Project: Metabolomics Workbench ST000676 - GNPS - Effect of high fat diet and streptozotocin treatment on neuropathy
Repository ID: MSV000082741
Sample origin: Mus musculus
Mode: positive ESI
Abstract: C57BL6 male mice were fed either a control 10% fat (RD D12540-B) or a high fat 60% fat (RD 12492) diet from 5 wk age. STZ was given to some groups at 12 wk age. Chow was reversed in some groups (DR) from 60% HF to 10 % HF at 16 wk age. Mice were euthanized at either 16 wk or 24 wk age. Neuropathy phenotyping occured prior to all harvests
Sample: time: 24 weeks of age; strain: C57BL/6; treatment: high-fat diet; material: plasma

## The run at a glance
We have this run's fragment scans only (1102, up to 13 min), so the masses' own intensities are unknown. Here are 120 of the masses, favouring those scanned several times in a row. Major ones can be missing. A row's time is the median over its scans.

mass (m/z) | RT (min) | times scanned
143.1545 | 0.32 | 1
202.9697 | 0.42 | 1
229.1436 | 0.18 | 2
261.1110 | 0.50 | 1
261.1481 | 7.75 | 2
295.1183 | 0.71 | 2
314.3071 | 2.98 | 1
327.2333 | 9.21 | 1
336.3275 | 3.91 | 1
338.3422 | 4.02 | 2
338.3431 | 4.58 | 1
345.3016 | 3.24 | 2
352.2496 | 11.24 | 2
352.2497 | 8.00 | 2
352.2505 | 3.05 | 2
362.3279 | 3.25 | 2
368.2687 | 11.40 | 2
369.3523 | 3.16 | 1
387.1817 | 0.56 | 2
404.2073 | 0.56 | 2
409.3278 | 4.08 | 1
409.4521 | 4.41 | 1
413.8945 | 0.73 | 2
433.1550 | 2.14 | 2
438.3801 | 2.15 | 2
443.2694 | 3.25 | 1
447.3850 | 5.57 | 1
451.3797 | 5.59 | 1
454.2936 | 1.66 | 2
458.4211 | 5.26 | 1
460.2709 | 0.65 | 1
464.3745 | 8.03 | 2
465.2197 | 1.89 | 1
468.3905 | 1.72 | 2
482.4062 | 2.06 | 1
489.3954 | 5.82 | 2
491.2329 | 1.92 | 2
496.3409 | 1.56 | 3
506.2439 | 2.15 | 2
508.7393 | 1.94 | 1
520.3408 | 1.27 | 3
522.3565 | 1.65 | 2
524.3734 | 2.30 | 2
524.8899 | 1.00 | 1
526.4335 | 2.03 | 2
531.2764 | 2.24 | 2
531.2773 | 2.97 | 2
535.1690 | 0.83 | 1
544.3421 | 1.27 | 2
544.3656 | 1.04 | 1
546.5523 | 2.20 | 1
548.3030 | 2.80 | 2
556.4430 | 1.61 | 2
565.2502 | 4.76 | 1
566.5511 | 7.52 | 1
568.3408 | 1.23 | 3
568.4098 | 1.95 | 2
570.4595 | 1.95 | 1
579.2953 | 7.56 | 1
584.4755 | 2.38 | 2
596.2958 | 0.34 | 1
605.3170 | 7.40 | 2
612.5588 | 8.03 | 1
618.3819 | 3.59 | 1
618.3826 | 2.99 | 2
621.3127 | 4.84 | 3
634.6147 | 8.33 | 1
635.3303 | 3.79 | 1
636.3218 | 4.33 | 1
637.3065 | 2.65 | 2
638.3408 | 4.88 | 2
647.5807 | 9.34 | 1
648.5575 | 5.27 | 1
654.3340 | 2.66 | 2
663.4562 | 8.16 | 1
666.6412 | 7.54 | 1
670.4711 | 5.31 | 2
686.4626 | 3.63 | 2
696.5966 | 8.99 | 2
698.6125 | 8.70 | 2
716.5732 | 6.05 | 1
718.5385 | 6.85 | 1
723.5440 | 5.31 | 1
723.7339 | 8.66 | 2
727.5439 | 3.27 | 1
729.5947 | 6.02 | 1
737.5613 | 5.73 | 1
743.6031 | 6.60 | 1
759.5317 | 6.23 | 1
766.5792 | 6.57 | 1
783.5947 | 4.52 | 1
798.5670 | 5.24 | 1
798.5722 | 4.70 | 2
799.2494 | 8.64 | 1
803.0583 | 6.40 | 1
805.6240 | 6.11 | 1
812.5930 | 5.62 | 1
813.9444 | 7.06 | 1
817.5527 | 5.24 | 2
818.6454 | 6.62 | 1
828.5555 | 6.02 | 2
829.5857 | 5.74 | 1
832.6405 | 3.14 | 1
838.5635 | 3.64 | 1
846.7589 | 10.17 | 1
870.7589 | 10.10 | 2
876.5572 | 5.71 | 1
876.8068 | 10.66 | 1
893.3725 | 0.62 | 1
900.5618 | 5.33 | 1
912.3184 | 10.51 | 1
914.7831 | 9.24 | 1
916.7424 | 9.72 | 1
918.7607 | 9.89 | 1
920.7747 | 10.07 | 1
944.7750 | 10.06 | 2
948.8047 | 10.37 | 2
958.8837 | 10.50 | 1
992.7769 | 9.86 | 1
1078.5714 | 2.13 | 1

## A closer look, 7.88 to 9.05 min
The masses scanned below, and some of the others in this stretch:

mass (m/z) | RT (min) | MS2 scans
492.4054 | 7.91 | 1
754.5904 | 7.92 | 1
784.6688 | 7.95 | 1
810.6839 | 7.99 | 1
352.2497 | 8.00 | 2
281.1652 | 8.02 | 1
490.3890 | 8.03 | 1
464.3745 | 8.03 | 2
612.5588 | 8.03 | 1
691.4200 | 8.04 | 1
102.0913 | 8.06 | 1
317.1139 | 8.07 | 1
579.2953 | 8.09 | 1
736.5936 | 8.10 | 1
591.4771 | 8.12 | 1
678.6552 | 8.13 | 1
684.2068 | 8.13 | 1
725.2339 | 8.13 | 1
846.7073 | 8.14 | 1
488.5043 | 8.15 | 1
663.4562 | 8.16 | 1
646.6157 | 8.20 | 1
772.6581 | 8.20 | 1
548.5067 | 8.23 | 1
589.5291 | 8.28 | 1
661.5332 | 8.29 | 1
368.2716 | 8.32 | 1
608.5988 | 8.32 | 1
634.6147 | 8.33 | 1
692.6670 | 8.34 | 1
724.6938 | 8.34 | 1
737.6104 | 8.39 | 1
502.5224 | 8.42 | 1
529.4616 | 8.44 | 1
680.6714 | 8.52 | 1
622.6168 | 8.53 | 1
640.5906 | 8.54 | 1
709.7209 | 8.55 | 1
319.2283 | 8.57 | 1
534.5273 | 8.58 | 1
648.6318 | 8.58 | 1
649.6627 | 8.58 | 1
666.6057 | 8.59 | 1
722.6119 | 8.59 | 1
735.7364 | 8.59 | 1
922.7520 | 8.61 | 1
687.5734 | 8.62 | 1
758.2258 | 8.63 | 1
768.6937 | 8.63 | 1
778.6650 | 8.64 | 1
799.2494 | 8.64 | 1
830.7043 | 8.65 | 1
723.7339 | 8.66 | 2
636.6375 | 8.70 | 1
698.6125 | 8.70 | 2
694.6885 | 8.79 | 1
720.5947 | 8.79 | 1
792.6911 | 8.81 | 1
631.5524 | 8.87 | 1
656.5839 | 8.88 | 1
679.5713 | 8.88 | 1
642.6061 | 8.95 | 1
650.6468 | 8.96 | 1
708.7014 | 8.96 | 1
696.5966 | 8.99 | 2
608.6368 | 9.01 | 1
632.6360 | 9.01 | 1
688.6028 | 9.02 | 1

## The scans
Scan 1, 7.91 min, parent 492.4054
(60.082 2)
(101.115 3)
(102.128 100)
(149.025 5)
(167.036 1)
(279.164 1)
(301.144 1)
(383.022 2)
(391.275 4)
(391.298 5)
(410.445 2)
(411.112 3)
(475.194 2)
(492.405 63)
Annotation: Tentative composition C30H54NO4+.

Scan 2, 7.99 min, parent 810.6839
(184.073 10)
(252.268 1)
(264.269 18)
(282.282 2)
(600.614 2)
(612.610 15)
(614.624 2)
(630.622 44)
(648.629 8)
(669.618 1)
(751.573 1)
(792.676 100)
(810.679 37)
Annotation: A weak lead: HexCer 42:2;O2, C48H91NO8, [M+H]+.
Peak formulas, by exact mass:
- m/z 810.679 precursor
- m/z 792.676 C48H90NO7+ (loss of H2O)
- m/z 648.629 C42H82NO3+
- m/z 630.622 C42H80NO2+
- m/z 612.610 C42H78NO+
- m/z 264.269 C18H34N+

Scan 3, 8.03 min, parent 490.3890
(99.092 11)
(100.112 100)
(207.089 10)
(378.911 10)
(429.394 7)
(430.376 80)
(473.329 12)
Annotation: Fragments with one fitting formula: 100.112 C6H14N+, 99.092 C5H11N2+.

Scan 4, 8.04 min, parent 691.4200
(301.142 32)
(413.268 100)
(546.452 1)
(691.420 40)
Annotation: Tentative composition C40H60NaO8+. This scan alone may not settle the call.

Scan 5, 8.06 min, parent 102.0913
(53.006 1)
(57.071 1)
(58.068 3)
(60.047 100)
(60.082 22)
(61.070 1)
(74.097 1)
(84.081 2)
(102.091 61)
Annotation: Tentative composition C5H12NO+. Much of the strong signal is not assigned to this ion.

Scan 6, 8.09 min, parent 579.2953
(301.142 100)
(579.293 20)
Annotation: The ion is C32H44NaO8+. This scan alone may not settle the call.

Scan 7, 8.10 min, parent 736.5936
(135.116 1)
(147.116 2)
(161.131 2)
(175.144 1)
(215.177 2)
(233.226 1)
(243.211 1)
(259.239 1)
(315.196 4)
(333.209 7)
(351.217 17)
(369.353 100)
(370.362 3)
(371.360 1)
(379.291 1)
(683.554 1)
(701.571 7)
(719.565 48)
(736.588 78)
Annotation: Ion C47H78NO5+, likely [M+NH4]+ of C47H74O5; structure open. Class: Steroids and steroid derivatives.
Peak formulas, by exact mass:
- m/z 736.588 precursor
- m/z 719.565 C47H75O5+ (loss of NH3)
- m/z 369.353 C27H45+
- m/z 351.217 C20H31O5+
- m/z 315.196 C20H27O3+

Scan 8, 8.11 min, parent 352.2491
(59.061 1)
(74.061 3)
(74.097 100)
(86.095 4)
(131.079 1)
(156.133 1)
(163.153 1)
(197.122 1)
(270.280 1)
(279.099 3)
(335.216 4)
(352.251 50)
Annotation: The ion is C20H34NO4+. This scan alone may not settle the call.
Peak formulas, by exact mass:
- m/z 352.251 precursor
- m/z 74.097 C4H12N+

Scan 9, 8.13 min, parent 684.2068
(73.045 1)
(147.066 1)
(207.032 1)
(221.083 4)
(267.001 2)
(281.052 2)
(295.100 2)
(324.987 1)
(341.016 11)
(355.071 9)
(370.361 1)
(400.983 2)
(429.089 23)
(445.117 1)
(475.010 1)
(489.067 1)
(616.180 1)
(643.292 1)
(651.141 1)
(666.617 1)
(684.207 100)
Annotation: Likely siloxane background ion.

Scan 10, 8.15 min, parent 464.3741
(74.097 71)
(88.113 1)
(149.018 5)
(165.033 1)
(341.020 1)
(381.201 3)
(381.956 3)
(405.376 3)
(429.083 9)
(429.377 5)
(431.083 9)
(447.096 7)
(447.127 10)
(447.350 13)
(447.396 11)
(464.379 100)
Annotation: Tentative formulas, best first: C28H50NO4+ 0.57. If C28H50NO4+: peaks explained: 447.350 C28H47O4+, 405.376 C27H49O2+.

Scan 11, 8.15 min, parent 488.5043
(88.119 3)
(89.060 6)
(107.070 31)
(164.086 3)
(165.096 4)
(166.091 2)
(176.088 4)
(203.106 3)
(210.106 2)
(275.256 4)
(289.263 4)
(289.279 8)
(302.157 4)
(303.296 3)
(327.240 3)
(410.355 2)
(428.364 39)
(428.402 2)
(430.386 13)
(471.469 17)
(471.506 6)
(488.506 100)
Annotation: The ion is C30H66NO3+. This scan alone may not settle the call.

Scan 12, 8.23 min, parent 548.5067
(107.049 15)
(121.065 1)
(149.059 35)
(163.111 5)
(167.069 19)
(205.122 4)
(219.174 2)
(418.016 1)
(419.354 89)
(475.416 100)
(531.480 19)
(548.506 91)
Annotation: Likely Irganox 1076, CCCCCCCCCCCCCCCCCCOC(=O)CCc1cc(C(C)(C)C)c(O)c(C(C)(C)C)c1 or a close isomer (C35H62O3, [M+NH4]+). Class: Fatty Acyls.
Peak formulas, by exact mass:
- m/z 548.506 precursor
- m/z 531.480 C35H63O3+ (loss of NH3)
- m/z 475.416 C31H55O3+ (loss of C4H11N)
- m/z 419.354 C27H47O3+
- m/z 163.111 C11H15O+
- m/z 149.059 C9H9O2+
- m/z 107.049 C7H7O+

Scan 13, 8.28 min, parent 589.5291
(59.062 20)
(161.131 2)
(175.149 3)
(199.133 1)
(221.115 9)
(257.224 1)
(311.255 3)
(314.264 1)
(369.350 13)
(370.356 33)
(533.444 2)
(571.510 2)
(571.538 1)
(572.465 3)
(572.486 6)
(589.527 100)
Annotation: Tentative composition C37H69N2O3+. Another ion of the same compound would help confirm this.
Peak formulas, by exact mass:
- m/z 589.527 precursor
- m/z 199.133 C11H19O3+
- m/z 175.149 C13H19+
- m/z 161.131 C12H17+

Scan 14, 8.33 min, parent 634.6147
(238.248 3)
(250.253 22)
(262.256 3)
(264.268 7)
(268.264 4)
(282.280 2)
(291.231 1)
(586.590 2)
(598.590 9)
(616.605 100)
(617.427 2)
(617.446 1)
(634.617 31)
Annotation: Ion C41H80NO3+, likely [M+H]+ of C41H79NO3; structure open. Class: Sphingolipids.
Peak formulas, by exact mass:
- m/z 634.617 precursor
- m/z 616.605 C41H78NO2+ (loss of H2O)
- m/z 598.590 C41H76NO+ (loss of 2 H2O)
- m/z 268.264 C17H34NO+
- m/z 264.268 C18H34N+
- m/z 250.253 C17H32N+

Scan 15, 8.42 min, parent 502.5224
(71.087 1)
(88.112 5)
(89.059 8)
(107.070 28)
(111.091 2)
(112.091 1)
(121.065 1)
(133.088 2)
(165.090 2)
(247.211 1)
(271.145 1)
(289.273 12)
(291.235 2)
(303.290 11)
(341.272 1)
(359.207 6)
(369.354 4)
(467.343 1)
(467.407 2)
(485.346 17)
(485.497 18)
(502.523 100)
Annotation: Tentative composition C31H68NO3+.
Peak formulas, by exact mass:
- m/z 502.523 precursor
- m/z 485.497 C31H65O3+ (loss of NH3)
- m/z 303.290 C18H39O3+
- m/z 289.273 C17H37O3+
- m/z 107.070 C4H11O3+
Structure candidates for C31H64O3 [M+NH4]+, most likely first:
- CCCCCCCCCCCCCCCCCCCCCCCCCCCOCCOCCO (in silico) 11%
- CCCCCCCCCCCCCCOCCOCCOCCCCCCCCCCCCC (in silico) 4%
- not listed 85%

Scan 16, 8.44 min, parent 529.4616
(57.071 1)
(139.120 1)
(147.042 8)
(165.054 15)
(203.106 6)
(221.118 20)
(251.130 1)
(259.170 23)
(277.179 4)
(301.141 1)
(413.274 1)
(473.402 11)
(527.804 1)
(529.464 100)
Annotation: [M+H]+ of C35H60O3; a weak lead is CCCCCCCCCCCCCCCCCCOC(=O)C=Cc1cc(C(C)(C)C)c(O)c(C(C)(C)C)c1 or something close to it.
Peak formulas, by exact mass:
- m/z 529.464 precursor
- m/z 473.402 C31H53O3+ (loss of C4H8)
- m/z 277.179 C17H25O3+
- m/z 259.170 C17H23O2+
- m/z 221.118 C13H17O3+
- m/z 203.106 C13H15O2+
- m/z 165.054 C9H9O3+

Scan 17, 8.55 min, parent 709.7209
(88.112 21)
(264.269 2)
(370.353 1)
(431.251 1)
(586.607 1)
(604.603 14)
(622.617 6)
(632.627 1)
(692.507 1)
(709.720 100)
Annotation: Tentative formulas, best first: C45H93N2O3+ 0.16. Fragments with one fitting formula: 88.112 C5H14N+.

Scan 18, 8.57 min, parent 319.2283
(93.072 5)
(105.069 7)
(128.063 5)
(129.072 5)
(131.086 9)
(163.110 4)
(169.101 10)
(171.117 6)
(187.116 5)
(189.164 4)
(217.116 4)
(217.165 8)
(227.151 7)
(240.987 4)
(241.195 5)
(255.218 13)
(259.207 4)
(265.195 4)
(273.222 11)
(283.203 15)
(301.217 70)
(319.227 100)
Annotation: The ion is C20H31O3+.
Peak formulas, by exact mass:
- m/z 319.227 precursor
- m/z 301.217 C20H29O2+ (loss of H2O)
- m/z 273.222 C19H29O+ (loss of CH2O2)
- m/z 265.195 C20H25+ (loss of 3 H2O)
- m/z 259.207 C18H27O+ (loss of C2H4O2)
- m/z 241.195 C18H25+ (loss of C2H6O3)
- m/z 189.164 C14H21+
- m/z 171.117 C13H15+
- m/z 169.101 C13H13+
- m/z 131.086 C10H11+
- m/z 105.069 C8H9+

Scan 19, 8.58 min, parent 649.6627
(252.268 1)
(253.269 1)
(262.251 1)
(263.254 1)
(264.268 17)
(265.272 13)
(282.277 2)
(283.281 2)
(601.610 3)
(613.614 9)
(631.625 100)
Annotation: Tentative formulas, best first: C42H85N2O2+ 0.34.

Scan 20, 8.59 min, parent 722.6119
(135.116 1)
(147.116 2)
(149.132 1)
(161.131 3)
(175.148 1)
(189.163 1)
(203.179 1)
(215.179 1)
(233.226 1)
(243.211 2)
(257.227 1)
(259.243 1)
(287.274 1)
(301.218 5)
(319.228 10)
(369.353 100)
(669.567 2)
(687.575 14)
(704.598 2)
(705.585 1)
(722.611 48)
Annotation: Lipid CE 20:4;O2 (C47H76O4, [M+NH4]+); chains and positions are not fixed.
Peak formulas, by exact mass:
- m/z 722.611 precursor
- m/z 687.575 C47H75O3+ (loss of H2O + NH3)
- m/z 369.353 C27H45+
- m/z 319.228 C20H31O3+
- m/z 301.218 C20H29O2+

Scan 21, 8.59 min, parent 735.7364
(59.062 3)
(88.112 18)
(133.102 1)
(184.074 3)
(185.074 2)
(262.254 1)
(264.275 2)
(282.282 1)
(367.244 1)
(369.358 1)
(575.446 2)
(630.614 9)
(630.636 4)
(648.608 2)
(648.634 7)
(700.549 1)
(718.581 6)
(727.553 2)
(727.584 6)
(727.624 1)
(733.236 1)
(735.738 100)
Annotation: Tentative formulas, best first: C47H95N2O3+ 0.14. Fragments with one fitting formula: 88.112 C5H14N+.

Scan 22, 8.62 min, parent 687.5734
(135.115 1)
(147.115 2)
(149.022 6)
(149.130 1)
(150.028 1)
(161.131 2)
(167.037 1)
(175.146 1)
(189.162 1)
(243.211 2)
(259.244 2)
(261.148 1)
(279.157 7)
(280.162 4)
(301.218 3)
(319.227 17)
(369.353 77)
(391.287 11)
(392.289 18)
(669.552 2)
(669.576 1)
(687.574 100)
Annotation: Appears at about the same time as scan 20, and the two masses fit one molecule, C47H76O4, as [M+NH4]+ there and [M+H-H2O]+ here. That would make the ion C47H75O3+.
Peak formulas, by exact mass:
- m/z 687.574 precursor
- m/z 369.353 C27H45+
- m/z 319.227 C20H31O3+
- m/z 301.218 C20H29O2+

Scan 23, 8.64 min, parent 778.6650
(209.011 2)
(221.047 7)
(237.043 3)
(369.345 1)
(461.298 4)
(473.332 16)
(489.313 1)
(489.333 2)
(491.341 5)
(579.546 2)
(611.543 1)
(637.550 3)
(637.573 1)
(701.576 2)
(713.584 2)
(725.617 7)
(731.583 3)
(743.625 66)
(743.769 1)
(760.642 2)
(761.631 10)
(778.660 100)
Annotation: Neutral losses: NH3 to 761.631, H2O + NH3 to 743.625.

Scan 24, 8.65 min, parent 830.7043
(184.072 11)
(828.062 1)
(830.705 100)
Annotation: Probably PC O-40:1, C48H96NO7P, as [M+H]+.
Peak formulas, by exact mass:
- m/z 830.705 precursor
- m/z 184.072 C5H15NO4P+

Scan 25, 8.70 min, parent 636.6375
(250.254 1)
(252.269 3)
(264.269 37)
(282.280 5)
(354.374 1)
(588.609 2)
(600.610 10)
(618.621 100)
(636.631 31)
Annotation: A weak lead: Cer 41:1;O2, C41H81NO3, [M+H]+.
Peak formulas, by exact mass:
- m/z 636.631 precursor
- m/z 618.621 C41H80NO2+ (loss of H2O)
- m/z 600.610 C41H78NO+ (loss of 2 H2O)
- m/z 282.280 C18H36NO+
- m/z 264.269 C18H34N+

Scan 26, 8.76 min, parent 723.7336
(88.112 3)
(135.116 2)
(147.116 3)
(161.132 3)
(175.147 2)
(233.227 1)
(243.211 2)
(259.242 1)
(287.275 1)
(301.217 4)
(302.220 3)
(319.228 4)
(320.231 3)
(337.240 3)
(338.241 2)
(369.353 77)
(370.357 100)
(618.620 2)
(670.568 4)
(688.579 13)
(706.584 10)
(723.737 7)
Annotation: Tentative formulas, best first: C46H95N2O3+ 0.12.

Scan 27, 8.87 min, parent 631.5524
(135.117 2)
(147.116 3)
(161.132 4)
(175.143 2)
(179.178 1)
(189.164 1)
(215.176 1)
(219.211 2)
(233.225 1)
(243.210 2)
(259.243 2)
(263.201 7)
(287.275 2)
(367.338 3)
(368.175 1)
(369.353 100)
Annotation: A weak lead: CE 17:4, C44H70O2, [M+H]+.
Peak formulas, by exact mass:
- m/z 369.353 C27H45+
- m/z 263.201 C17H27O2+

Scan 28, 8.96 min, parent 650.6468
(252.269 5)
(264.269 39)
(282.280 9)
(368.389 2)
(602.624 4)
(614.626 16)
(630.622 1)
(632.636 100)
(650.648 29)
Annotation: [M+H]+ of Cer 18:1;O2/24:0, C42H83NO3 (rule-based lipid annotation).
Peak formulas, by exact mass:
- m/z 650.648 precursor
- m/z 632.636 C42H82NO2+ (loss of H2O)
- m/z 614.626 C42H80NO+ (loss of 2 H2O)
- m/z 602.624 C41H80NO+ (loss of CH4O2)
- m/z 282.280 C18H36NO+
- m/z 264.269 C18H34N+
- m/z 252.269 C17H34N+

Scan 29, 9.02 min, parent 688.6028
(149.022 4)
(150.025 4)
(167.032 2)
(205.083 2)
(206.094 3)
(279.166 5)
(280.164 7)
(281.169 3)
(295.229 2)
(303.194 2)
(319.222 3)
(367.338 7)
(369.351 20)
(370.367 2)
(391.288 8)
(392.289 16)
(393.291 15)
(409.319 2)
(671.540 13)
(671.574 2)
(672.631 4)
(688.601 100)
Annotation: Appears at about the same time as scan 28, and together they fit one molecule, C42H83NO3, as [M+H]+ there and [M+K]+ here. Without that clue: The ion is best explained as C47H78NO2+.
Peak formulas, by exact mass:
- m/z 688.601 precursor
- m/z 671.574 C47H75O2+ (loss of NH3)
- m/z 370.367 C23H48NO2+
- m/z 369.351 C27H45+
- m/z 367.338 C27H43+

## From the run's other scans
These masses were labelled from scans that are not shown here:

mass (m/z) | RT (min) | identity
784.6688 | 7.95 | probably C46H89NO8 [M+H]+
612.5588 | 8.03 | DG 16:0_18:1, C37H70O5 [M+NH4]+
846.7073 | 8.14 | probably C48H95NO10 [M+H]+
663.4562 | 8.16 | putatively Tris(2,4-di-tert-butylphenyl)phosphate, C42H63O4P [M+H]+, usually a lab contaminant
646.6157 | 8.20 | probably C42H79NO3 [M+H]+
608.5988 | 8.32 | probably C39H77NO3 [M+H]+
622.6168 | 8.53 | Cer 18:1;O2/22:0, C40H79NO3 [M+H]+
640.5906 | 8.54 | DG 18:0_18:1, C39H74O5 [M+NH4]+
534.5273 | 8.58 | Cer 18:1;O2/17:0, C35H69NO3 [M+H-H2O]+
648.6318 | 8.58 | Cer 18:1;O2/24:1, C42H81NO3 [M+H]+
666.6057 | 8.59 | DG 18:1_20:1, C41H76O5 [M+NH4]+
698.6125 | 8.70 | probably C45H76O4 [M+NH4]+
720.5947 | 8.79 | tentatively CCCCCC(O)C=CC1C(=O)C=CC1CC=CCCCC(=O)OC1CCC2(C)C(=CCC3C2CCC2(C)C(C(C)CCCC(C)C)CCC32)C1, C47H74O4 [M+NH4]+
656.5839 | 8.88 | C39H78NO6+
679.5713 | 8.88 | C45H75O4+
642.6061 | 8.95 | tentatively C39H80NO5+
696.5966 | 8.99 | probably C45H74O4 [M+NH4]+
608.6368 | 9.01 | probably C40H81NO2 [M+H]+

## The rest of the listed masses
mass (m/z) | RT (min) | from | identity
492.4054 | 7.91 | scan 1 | tentatively C30H54NO4+
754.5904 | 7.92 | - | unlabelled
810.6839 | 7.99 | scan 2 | tentatively HexCer 42:2;O2, C48H91NO8 [M+H]+
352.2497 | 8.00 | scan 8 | probably C20H34NO4+
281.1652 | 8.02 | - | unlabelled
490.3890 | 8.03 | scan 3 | unlabelled
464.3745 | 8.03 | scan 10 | unlabelled
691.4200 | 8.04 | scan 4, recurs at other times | tentatively C40H60NaO8+ (perhaps background, or a peak's tail)
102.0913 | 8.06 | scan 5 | tentatively C5H12NO+ (the spectrum may be mixed)
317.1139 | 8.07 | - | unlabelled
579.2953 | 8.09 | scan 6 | probably C32H44NaO8+
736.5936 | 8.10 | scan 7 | probably C47H74O5 [M+NH4]+
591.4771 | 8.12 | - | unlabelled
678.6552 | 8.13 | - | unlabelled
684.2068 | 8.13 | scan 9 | probably a siloxane background ion
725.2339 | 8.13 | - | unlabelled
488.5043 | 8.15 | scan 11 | probably C30H66NO3+
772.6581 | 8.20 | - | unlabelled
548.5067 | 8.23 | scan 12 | likely Irganox 1076 or an isomer, C35H62O3 [M+NH4]+, usually a lab contaminant
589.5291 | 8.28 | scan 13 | tentatively C37H69N2O3+
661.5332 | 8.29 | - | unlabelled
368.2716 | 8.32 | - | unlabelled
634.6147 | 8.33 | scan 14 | probably C41H79NO3 [M+H]+
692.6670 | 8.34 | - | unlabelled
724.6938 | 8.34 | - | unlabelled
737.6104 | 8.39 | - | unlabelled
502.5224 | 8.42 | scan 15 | tentatively C31H68NO3+
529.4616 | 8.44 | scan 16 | tentatively CCCCCCCCCCCCCCCCCCOC(=O)C=Cc1cc(C(C)(C)C)c(O)c(C(C)(C)C)c1 or an isomer, C35H60O3 [M+H]+, usually a lab contaminant
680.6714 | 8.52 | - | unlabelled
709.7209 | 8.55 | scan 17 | unlabelled
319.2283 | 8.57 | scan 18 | C20H31O3+
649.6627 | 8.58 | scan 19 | unlabelled
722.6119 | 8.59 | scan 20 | CE 20:4;O2, C47H76O4 [M+NH4]+
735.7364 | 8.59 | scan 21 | unlabelled
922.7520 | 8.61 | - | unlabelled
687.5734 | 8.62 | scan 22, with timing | probably [M+H-H2O]+ of the molecule that gives 722.6119 (CE 20:4;O2)
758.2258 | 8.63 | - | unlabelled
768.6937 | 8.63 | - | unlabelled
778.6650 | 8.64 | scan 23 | unlabelled
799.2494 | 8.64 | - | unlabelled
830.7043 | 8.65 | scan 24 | likely PC O-40:1, C48H96NO7P [M+H]+
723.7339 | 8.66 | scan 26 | unlabelled
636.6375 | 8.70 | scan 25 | tentatively Cer 41:1;O2, C41H81NO3 [M+H]+
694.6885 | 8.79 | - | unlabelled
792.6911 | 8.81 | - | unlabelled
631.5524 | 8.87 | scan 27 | tentatively CE 17:4, C44H70O2 [M+H]+
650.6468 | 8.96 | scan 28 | Cer 18:1;O2/24:0, C42H83NO3 [M+H]+
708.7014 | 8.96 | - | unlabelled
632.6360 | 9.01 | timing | probably [M+H-H2O]+ of the molecule that gives 650.6468 (Cer 18:1;O2/24:0)
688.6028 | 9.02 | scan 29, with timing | C47H78NO2+, though it may just be [M+K]+ of the molecule that gives 650.6468 (Cer 18:1;O2/24:0)

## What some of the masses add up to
- At 8.59 min, 2 masses probably come from one molecule, CE 20:4;O2 (C47H76O4): 722.6119 [M+NH4]+ and 687.5734 [M+H-H2O]+.
- At 8.96 min, 2 masses probably come from one molecule, Cer 18:1;O2/24:0 (C42H83NO3): 650.6468 [M+H]+ and 632.6360 [M+H-H2O]+.